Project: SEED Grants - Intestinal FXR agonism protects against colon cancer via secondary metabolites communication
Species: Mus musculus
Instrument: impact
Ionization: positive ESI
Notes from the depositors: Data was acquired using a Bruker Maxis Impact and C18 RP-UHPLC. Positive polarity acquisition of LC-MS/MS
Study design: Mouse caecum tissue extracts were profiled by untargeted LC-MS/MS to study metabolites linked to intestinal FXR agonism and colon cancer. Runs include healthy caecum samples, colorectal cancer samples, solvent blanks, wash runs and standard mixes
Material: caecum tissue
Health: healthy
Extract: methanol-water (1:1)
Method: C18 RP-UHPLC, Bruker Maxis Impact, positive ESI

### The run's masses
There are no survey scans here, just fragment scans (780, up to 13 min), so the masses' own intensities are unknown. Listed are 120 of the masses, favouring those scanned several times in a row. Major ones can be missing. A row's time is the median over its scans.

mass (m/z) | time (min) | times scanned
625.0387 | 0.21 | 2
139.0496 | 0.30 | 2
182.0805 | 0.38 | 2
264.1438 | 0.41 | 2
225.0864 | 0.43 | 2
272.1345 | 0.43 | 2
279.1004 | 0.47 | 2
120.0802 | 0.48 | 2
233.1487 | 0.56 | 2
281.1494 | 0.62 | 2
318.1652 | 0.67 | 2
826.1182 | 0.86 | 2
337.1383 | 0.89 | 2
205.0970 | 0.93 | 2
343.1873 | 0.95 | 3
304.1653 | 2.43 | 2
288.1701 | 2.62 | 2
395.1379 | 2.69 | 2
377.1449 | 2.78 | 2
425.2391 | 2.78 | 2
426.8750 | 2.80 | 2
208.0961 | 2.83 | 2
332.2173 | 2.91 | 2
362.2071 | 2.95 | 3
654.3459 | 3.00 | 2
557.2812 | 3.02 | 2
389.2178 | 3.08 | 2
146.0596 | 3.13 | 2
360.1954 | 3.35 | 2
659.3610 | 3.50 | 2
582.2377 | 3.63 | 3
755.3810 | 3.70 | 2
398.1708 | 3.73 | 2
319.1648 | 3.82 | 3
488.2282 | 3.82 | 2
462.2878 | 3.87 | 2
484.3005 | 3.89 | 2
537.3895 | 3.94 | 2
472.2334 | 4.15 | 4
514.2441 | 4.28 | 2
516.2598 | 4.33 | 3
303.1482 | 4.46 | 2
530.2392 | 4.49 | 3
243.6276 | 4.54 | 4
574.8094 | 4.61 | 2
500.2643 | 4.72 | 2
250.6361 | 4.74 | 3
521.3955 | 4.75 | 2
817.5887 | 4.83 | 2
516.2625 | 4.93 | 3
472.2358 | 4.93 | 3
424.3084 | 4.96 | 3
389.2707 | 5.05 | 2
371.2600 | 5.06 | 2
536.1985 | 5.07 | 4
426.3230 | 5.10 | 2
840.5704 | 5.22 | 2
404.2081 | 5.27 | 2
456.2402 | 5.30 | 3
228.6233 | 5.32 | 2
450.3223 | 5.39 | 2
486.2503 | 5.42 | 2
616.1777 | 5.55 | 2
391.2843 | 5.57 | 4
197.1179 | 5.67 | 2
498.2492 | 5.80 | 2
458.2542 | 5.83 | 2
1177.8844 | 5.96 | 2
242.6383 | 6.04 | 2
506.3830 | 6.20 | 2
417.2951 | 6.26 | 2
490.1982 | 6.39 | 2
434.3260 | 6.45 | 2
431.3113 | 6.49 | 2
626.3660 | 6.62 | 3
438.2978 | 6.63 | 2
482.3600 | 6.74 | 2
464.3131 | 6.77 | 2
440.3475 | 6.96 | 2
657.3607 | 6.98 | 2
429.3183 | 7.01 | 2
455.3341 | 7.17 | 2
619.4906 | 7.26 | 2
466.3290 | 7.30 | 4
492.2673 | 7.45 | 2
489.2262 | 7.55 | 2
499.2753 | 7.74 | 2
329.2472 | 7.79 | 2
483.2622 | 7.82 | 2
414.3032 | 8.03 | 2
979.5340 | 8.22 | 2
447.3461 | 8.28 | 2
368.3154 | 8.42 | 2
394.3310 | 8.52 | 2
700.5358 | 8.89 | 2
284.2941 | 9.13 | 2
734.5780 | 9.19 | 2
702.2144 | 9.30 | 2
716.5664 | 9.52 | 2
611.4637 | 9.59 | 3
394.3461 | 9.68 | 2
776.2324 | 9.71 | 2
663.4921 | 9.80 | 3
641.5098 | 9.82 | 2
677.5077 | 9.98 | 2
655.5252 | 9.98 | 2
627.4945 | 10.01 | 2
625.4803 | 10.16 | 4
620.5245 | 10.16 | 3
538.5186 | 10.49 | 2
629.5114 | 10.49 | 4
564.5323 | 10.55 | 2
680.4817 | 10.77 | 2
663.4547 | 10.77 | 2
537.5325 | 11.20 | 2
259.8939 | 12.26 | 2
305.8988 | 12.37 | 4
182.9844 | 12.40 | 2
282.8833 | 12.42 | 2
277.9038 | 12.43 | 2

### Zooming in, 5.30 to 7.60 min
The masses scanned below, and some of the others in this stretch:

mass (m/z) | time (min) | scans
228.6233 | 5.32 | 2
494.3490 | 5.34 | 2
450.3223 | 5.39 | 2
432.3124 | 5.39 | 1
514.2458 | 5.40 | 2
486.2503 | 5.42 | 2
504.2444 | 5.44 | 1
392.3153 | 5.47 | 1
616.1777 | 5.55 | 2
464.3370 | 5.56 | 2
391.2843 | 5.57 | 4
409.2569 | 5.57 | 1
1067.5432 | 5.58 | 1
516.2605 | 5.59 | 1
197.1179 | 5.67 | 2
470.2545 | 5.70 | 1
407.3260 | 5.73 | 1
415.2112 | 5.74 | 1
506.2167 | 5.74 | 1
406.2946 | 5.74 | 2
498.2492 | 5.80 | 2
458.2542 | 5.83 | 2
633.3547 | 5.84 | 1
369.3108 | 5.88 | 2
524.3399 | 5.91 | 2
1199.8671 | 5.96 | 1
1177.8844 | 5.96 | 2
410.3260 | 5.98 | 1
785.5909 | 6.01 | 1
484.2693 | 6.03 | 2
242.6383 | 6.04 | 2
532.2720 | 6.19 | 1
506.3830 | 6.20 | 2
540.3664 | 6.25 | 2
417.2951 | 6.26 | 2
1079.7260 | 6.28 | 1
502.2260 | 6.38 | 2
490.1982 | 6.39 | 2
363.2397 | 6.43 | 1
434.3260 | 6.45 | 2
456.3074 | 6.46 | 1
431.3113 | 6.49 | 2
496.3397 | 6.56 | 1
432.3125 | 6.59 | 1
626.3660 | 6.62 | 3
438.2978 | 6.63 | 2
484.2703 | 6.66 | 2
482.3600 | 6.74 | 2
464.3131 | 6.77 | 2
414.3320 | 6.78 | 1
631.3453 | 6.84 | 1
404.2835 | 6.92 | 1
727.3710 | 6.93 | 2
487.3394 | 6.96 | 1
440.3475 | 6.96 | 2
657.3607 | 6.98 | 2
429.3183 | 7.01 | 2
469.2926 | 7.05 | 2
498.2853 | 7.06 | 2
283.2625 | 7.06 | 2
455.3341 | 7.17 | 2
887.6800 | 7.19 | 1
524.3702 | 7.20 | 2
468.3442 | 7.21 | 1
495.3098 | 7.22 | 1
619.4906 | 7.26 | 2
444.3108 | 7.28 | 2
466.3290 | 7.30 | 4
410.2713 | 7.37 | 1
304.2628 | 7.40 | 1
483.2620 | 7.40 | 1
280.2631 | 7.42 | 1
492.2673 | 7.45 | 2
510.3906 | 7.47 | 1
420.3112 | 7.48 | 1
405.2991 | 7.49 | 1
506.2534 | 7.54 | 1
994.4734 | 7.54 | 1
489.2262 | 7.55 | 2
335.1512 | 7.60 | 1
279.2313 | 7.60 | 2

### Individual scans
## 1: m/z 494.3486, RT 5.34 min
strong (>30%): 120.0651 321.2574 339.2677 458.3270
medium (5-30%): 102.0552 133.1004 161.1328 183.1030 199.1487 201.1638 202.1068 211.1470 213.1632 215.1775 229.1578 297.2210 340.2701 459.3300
Putatively Thr-DCA (C28H47NO6, [M+H]+): CC(O)C(NC(=O)CCC(C)C1CCC2C3CCC4CC(O)CCC4(C)C3CC(O)C12C)C(=O)O Alternative with the same formula: Thr-HDCA (CC(O)C(NC(=O)CCC(C)C1CCC2C3CC(O)C4CC(O)CCC4(C)C3CCC12C)C(=O)O).
Peak formulas, by exact mass: 102.0552 C4H8NO2+; 120.0651 C4H10NO3+; 133.1004 C10H13+; 161.1328 C12H17+; 199.1487 C15H19+; 201.1638 C15H21+; 202.1068 C9H16NO4+; 211.1470 C16H19+; 213.1632 C16H21+; 215.1775 C16H23+; 229.1578 C16H21O+; 458.3270 C28H44NO4+

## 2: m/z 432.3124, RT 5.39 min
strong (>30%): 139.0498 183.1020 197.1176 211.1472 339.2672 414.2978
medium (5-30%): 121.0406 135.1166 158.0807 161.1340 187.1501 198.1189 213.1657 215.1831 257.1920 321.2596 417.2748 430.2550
Ion formula probably C26H42NO4+.

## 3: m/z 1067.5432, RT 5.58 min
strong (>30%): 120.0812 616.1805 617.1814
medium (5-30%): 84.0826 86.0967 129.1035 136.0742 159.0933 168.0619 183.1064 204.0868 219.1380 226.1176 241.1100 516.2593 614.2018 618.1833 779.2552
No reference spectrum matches. No confident formula. By mass alone: 120.0812 C8H10N+, 86.0967 C5H12N+. Often a marker: 120.0812 (phenylalanine immonium), 86.0967 (leucine or isoleucine immonium); isomers are possible.

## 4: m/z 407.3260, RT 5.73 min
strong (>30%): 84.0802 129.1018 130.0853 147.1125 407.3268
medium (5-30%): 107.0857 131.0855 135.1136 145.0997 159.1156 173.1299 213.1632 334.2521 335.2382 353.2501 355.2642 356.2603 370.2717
Tentative: FA 18:3 amide of lysine (C24H42N2O3, [M+H]+). Double-bond position and branching are not determined.
Peak formulas, by exact mass: 84.0802 C5H10N+; 107.0857 C8H11+; 129.1018 C6H13N2O+; 130.0853 C6H12NO2+; 131.0855 C10H11+; 145.0997 C11H13+; 147.1125 C6H15N2O2+; 159.1156 C12H15+; 407.3268 C24H43N2O3+ precursor

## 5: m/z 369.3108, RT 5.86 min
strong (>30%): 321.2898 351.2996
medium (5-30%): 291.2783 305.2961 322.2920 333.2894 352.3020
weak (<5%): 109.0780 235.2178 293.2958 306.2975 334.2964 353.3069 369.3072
Ion C21H41N2O3+, likely [M+H]+ of C21H40N2O3; structure open. Confidence 0.82.
Peak formulas, by exact mass: 291.2783 C19H35N2+; 305.2961 C20H37N2+; 321.2898 C20H37N2O+; 333.2894 C21H37N2O+; 351.2996 C21H39N2O2+; 369.3072 C21H41N2O3+ precursor

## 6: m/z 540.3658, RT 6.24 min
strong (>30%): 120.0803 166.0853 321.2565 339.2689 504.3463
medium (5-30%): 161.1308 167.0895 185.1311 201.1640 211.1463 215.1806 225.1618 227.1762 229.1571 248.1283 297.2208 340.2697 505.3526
Composition C33H50NO5+; not identified further. Confidence 1.00. Likely class: Steroids and steroid derivatives.
Peak formulas, by exact mass: 120.0803 C8H10N+; 166.0853 C9H12NO2+; 185.1311 C14H17+; 201.1640 C15H21+; 211.1463 C16H19+; 225.1618 C17H21+; 229.1571 C16H21O+; 248.1283 C14H18NO3+; 297.2208 C21H29O+; 321.2565 C24H33+; 339.2689 C24H35O+; 504.3463 C33H46NO3+; 505.3526 C33H47NO3+•

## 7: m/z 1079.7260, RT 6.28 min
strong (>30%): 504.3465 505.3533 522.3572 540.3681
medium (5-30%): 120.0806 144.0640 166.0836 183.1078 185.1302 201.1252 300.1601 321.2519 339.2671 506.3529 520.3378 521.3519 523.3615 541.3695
Composition C66H99N2O10+; not identified further. Confidence 0.98. Likely class: Steroids and steroid derivatives.
Peak formulas, by exact mass: 120.0806 C8H10N+; 300.1601 C18H22NO3+; 321.2519 C19H33N2O2+; 339.2671 C24H35O+; 504.3465 C33H46NO3+

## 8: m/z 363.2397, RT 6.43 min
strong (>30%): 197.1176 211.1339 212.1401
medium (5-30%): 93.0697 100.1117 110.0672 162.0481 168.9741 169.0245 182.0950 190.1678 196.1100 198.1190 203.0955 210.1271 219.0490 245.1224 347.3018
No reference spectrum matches. No confident formula. By mass alone: 100.1117 C6H14N+, 93.0697 C7H9+.

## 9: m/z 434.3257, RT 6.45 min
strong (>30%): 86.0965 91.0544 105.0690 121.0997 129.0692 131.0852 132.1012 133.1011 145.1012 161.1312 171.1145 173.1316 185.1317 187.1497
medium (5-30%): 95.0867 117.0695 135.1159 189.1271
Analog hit: FA 20:4 amide of leucine | [M+H]+ | delta +15.9949 | +O. Ion C26H44NO4+, neutral C26H43NO4. Treat the relationship as a lead only.
Peak formulas, by exact mass: 86.0965 C5H12N+; 91.0544 C7H7+; 105.0690 C8H9+; 117.0695 C9H9+; 129.0692 C10H9+; 131.0852 C10H11+; 132.1012 C6H14NO2+; 133.1011 C10H13+; 135.1159 C10H15+; 145.1012 C11H13+; 161.1312 C12H17+; 173.1316 C13H17+; 185.1317 C14H17+; 189.1271 C13H17O+

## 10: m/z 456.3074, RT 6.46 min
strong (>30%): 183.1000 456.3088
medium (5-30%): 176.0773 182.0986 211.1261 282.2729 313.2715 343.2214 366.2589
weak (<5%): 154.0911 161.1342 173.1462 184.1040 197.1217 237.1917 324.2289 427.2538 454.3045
Elutes with scan 9, and the two masses fit one molecule, C26H43NO4, as [M+H]+ there and [M+Na]+ here. So this ion is probably C26H43NNaO4+.
Peak formulas, by exact mass: 183.1000 C10H15O3+; 313.2715 C19H37O3+; 324.2289 C20H31NNaO+; 343.2214 C20H32NaO3+; 366.2589 C19H37NNaO4+

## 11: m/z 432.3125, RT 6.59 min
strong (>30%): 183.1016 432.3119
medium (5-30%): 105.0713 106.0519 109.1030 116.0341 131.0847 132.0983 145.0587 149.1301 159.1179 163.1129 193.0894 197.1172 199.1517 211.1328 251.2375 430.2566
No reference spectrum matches. No confident formula. By mass alone: 131.0847 C10H11+, 116.0341 C4H6NO3+.

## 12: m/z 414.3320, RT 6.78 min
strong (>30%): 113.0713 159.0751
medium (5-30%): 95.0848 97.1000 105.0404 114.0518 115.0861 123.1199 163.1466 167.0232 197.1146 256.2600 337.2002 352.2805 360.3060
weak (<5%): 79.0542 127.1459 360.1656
Ion C22H44N3O4+, likely [M+H]+ of C22H43N3O4; structure open. Confidence 0.97. Likely class: Carboxylic acids and derivatives.
Peak formulas, by exact mass: 79.0542 C6H7+; 95.0848 C7H11+; 97.1000 C7H13+; 113.0713 C5H9N2O+; 115.0861 C5H11N2O+; 159.0751 C6H11N2O3+; 163.1466 C12H19+
Candidates for C22H43N3O4 [M+H]+, with the chance of each: Citrulline-C16:0, CCCCCCCCCCCCCCCC(=O)NC(CCCNC(N)=O)C(=O)O (in silico) 14%; none of these 86%

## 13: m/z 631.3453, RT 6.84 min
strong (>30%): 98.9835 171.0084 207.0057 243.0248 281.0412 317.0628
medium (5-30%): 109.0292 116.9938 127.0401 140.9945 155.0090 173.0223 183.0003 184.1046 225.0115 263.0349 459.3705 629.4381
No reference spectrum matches. No confident formula.

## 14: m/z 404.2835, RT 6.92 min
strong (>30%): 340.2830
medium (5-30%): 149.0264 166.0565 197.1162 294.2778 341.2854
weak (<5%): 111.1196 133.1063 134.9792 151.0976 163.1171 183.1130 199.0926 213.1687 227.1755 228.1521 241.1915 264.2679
Composition C21H42NO4S+; not identified further. Confidence 0.97. Likely class: Carboxylic acids and derivatives.
Peak formulas, by exact mass: 149.0264 C5H9O3S+; 197.1162 C11H17O3+; 264.2679 C18H34N+; 294.2778 C19H36NO+; 340.2830 C20H38NO3+

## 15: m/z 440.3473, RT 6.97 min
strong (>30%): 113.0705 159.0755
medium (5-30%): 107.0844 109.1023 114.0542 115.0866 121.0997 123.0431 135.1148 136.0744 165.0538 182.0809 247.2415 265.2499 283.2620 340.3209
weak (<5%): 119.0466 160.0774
Ion C24H46N3O4+, likely [M+H]+ of C24H45N3O4; structure open. Confidence 0.94. Likely class: Carboxylic acids and derivatives.
Peak formulas, by exact mass: 107.0844 C8H11+; 113.0705 C5H9N2O+; 114.0542 C5H8NO2+; 115.0866 C5H11N2O+; 121.0997 C9H13+; 123.0431 C7H7O2+; 136.0744 C8H10NO+; 159.0755 C6H11N2O3+; 165.0538 C9H9O3+; 182.0809 C9H12NO3+; 247.2415 C18H31+; 283.2620 C18H35O2+; 340.3209 C21H42NO2+

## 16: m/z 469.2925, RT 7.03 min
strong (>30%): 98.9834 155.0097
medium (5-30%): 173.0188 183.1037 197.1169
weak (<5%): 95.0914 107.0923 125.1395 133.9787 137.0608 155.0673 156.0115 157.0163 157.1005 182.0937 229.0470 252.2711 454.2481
A weak lead: LPG O-16:1, C22H45O8P, [M+H]+. Confidence 0.66.
Peak formulas, by exact mass: 98.9834 H4O4P+; 155.0097 C3H8O5P+; 197.1169 C11H17O3+

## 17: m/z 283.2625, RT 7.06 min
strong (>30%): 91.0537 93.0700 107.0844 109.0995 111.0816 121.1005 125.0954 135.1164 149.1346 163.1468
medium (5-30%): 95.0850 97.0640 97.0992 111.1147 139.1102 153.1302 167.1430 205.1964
Ion C18H35O2+, likely [M+H]+ of C18H34O2; structure open. Confidence 0.86.
Peak formulas, by exact mass: 91.0537 C7H7+; 93.0700 C7H9+; 95.0850 C7H11+; 97.0640 C6H9O+; 107.0844 C8H11+; 121.1005 C9H13+; 125.0954 C8H13O+; 135.1164 C10H15+; 167.1430 C11H19O+

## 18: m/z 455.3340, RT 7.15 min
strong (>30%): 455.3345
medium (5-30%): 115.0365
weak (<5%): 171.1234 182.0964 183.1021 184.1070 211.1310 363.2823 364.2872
Ion formula probably C24H48NaO6+. Confidence 0.72.
Peak formulas, by exact mass: 115.0365 C3H8NaO3+; 183.1021 C10H15O3+; 455.3345 C24H48NaO6+ precursor

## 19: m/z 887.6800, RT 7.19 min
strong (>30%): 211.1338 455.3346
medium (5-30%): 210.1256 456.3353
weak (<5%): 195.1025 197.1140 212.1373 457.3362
Ion formula probably C48H96NaO12+. Another ion of the same compound would help confirm this. Confidence 0.70.

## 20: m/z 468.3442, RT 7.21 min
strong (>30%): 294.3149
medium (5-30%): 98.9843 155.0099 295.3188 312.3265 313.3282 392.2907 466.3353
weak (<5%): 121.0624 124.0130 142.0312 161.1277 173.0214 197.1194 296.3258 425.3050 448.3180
Likely the lipid LPE O-18:0 (C23H50NO6P, [M+H]+). Confidence 0.86.
Peak formulas, by exact mass: 98.9843 H4O4P+; 155.0099 C3H8O5P+; 173.0214 C3H10O6P+; 294.3149 C20H40N+; 312.3265 C20H42NO+; 392.2907 C20H43NO4P+

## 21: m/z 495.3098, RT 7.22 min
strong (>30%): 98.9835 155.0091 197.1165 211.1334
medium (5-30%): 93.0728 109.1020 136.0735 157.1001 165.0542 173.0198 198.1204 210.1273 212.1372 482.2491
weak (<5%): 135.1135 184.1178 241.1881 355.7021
A weak lead: LPG O-18:2, C24H47O8P, [M+H]+. Confidence 0.60.
Peak formulas, by exact mass: 98.9835 H4O4P+; 155.0091 C3H8O5P+; 157.1001 C12H13+; 165.0542 C9H9O3+; 173.0198 C3H10O6P+; 197.1165 C11H17O3+; 211.1334 C12H19O3+

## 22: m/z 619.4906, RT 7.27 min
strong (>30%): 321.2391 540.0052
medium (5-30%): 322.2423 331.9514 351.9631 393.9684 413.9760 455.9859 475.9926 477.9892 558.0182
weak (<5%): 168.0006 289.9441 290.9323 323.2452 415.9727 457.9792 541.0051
Composition C36H68NaO6+; not identified further. Much of the strong signal is not assigned to this ion.

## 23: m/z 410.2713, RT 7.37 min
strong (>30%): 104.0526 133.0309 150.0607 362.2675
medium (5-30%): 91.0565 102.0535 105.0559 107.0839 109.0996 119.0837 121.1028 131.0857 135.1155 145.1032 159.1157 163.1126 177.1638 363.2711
Ion C23H40NO3S+, likely [M+H]+ of C23H39NO3S; structure open. Confidence 0.95. Likely class: Carboxylic acids and derivatives.
Peak formulas, by exact mass: 91.0565 C4H11S+; 104.0526 C4H10NS+; 131.0857 C10H11+; 133.0309 C5H9O2S+; 135.1155 C10H15+; 145.1032 C8H17S+; 159.1157 C12H15+; 177.1638 C13H21+; 362.2675 C22H36NO3+

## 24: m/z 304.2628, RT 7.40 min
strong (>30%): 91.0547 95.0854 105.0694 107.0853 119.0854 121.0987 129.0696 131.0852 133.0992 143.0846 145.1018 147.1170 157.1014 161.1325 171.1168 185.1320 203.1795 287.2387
Composition C20H34NO+; not identified further. Confidence 0.99.
Peak formulas, by exact mass: 91.0547 C7H7+; 95.0854 C7H11+; 105.0694 C8H9+; 107.0853 C8H11+; 119.0854 C9H11+; 129.0696 C10H9+; 131.0852 C10H11+; 143.0846 C11H11+; 147.1170 C11H15+; 157.1014 C12H13+; 161.1325 C12H17+; 203.1795 C15H23+

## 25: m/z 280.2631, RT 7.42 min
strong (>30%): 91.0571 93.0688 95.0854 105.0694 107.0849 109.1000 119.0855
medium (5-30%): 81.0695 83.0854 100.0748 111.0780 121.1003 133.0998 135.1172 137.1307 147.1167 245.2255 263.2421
Likely the lipid FA 18:2 amide (C18H33NO, [M+H]+). Confidence 0.74.
Peak formulas, by exact mass: 81.0695 C6H9+; 83.0854 C6H11+; 93.0688 C7H9+; 95.0854 C7H11+; 100.0748 C5H10NO+; 105.0694 C8H9+; 107.0849 C8H11+; 109.1000 C8H13+; 119.0855 C9H11+; 121.1003 C9H13+; 133.0998 C10H13+; 135.1172 C10H15+; 147.1167 C11H15+; 245.2255 C18H29+

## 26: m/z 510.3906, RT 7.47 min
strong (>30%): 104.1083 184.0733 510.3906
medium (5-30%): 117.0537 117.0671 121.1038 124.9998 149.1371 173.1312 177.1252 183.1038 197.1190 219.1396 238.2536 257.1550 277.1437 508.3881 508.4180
A weak lead: LPC O-18:0, C26H56NO6P, [M+H]+.

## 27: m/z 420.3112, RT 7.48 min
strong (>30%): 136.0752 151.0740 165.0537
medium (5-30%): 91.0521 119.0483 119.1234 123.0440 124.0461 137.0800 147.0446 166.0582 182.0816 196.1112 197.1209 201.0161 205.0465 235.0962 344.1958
[M+H]+ of C25H41NO4; probably Tyr-C16:0, CCCCCCCCCCCCCCCC(=O)NC(Cc1ccc(O)cc1)C(=O)O or a near isomer. Confidence 0.78. Likely class: Carboxylic acids and derivatives.
Peak formulas, by exact mass: 119.0483 C8H7O+; 123.0440 C7H7O2+; 136.0752 C8H10NO+; 147.0446 C9H7O2+; 151.0740 C9H11O2+; 165.0537 C9H9O3+; 182.0816 C9H12NO3+; 196.1112 C14H14N+; 235.0962 C13H15O4+

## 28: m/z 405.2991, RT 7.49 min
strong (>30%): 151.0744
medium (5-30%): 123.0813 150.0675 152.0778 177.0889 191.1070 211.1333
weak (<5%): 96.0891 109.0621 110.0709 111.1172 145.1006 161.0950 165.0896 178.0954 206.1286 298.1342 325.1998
[M+H]+ of C25H40O4; a weak lead is 11'-Carboxy-gamma-chromanol, Cc1c(O)cc2c(c1C)OC(C)(CCCC(C)CCCC(C)CCC(=O)O)CC2 or something close to it. Confidence 0.62.
Peak formulas, by exact mass: 151.0744 C9H11O2+; 191.1070 C12H15O2+; 211.1333 C12H19O3+

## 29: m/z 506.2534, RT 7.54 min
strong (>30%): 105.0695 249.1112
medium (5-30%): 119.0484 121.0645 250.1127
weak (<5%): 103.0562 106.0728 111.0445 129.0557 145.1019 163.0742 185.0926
[M+NH4]+ of C30H32O6; a weak lead is Cc1ccc(C2OCC(C3OC(c4ccc(C)cc4)OC4COC(c5ccc(C)cc5)OC43)O2)cc1 or something close to it. Confidence 0.51.
Peak formulas, by exact mass: 105.0695 C8H9+; 119.0484 C8H7O+; 121.0645 C8H9O+; 249.1112 C14H17O4+
Candidates for C30H32O6 [M+NH4]+, with the chance of each: Cc1ccc(C2OCC(C3OC(c4ccc(C)cc4)OC4COC(c5ccc(C)cc5)OC43)O2)cc1 19%; none of these 81%

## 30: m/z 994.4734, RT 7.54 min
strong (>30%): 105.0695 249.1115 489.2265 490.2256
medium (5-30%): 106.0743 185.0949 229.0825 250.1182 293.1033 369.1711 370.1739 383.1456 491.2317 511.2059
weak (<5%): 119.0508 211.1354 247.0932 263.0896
Elutes with scan 29, and the two masses fit one molecule, C30H32O6, as [M+NH4]+ there and [2M+NH4]+ here. The ion is then C60H68NO12+.
Peak formulas, by exact mass: 105.0695 C8H9+; 185.0949 C13H13O+; 249.1115 C14H17O4+; 250.1182 C14H18O4+•; 263.0896 C14H15O5+; 369.1711 C25H23NO2+•; 383.1456 C22H23O6+; 489.2265 C30H33O6+; 490.2256 C22H36NO11+; 511.2059 C39H27O+

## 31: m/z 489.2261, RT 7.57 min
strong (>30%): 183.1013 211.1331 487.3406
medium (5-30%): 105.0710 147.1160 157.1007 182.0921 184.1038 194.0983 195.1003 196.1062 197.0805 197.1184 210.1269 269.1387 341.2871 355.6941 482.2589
Ion formula probably C30H33O6+. Another ion of the same compound would help confirm this. Confidence 0.77.
Peak formulas, by exact mass: 147.1160 C11H15+; 157.1007 C12H13+; 182.0921 C10H14O3+•; 183.1013 C10H15O3+; 195.1003 C11H15O3+; 197.0805 C10H13O4+; 211.1331 C12H19O3+; 269.1387 C14H21O5+

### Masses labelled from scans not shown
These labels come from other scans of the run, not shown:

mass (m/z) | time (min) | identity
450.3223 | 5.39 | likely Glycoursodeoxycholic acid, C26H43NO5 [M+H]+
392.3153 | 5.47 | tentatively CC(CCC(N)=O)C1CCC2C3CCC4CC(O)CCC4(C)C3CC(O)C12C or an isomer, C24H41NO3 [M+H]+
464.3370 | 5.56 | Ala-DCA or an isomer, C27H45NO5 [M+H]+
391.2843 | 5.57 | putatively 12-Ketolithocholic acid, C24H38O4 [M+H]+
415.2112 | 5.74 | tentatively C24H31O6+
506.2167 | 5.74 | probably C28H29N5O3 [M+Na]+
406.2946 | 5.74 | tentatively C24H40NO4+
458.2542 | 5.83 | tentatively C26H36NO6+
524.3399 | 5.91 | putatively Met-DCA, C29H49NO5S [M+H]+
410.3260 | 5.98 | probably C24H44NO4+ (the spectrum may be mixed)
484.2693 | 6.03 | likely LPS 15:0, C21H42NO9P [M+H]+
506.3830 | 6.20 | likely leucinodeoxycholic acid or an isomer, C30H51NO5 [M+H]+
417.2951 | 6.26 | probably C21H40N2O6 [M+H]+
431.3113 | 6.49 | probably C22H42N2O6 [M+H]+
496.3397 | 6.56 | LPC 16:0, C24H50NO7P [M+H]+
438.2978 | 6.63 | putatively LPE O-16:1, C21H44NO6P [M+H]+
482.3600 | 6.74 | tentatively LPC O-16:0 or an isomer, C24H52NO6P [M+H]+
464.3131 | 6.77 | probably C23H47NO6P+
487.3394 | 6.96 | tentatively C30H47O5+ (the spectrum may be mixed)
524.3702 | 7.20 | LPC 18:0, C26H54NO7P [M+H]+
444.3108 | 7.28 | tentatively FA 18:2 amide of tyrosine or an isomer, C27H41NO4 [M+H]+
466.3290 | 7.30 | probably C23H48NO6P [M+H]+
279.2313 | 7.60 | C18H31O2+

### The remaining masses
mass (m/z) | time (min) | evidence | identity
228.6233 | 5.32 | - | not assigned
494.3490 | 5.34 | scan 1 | putatively Thr-DCA or an isomer, C28H47NO6 [M+H]+
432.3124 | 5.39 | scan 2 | tentatively C26H42NO4+
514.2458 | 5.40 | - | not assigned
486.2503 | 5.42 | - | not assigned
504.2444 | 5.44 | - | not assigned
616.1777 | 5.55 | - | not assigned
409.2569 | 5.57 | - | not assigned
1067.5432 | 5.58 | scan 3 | not assigned
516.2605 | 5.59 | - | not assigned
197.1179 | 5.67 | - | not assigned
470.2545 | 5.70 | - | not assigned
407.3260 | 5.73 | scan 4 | tentatively FA 18:3 amide of lysine or an isomer, C24H42N2O3 [M+H]+
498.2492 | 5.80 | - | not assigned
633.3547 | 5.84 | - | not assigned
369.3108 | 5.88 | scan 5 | probably C21H40N2O3 [M+H]+
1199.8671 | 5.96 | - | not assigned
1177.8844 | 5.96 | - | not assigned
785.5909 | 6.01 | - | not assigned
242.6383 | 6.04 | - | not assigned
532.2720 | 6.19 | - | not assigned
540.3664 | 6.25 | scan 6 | C33H50NO5+
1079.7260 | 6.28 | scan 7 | C66H99N2O10+
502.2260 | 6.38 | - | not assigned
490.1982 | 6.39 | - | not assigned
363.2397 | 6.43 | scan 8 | not assigned
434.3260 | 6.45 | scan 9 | probably C26H43NO4 [M+H]+
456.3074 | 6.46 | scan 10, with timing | probably [M+Na]+ of the molecule that gives 434.3260 (C26H43NO4)
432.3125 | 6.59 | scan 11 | not assigned
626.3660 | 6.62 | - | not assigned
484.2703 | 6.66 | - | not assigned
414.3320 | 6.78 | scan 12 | probably C22H43N3O4 [M+H]+
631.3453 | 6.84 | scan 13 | not assigned
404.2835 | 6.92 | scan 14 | C21H42NO4S+
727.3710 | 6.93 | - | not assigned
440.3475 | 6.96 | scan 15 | probably C24H45N3O4 [M+H]+
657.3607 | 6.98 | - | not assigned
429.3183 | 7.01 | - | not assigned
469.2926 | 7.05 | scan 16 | tentatively LPG O-16:1, C22H45O8P [M+H]+
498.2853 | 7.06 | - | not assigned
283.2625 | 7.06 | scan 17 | probably C18H34O2 [M+H]+
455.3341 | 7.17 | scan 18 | tentatively C24H48NaO6+
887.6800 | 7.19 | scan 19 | tentatively C48H96NaO12+
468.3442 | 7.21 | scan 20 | likely LPE O-18:0, C23H50NO6P [M+H]+
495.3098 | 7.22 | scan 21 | tentatively LPG O-18:2, C24H47O8P [M+H]+
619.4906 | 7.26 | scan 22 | probably C36H68NaO6+ (the spectrum may be mixed)
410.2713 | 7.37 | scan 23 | probably C23H39NO3S [M+H]+
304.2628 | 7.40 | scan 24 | C20H34NO+
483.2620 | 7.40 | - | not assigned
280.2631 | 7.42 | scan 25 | likely FA 18:2 amide, C18H33NO [M+H]+
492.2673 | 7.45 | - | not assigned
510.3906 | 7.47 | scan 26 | tentatively LPC O-18:0, C26H56NO6P [M+H]+
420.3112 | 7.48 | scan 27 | likely Tyr-C16:0 or an isomer, C25H41NO4 [M+H]+
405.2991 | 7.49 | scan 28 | tentatively 11'-Carboxy-gamma-chromanol or an isomer, C25H40O4 [M+H]+
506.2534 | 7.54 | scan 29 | tentatively Cc1ccc(C2OCC(C3OC(c4ccc(C)cc4)OC4COC(c5ccc(C)cc5)OC43)O2)cc1 or an isomer, C30H32O6 [M+NH4]+, usually a lab contaminant
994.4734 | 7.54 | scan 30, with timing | probably [2M+NH4]+ of the molecule that gives 506.2534 (C30H32O6), usually a lab contaminant
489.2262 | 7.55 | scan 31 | tentatively C30H33O6+
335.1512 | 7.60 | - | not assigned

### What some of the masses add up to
- At 6.45 min, 2 masses probably come from one molecule, C26H43NO4: 434.3260 [M+H]+ and 456.3074 [M+Na]+.
- At 7.54 min, 2 masses probably come from one molecule, tentatively Cc1ccc(C2OCC(C3OC(c4ccc(C)cc4)OC4COC(c5ccc(C)cc5)OC43)O2)cc1 or an isomer (C30H32O6), usually a lab contaminant: 506.2534 [M+NH4]+ and 994.4734 [2M+NH4]+.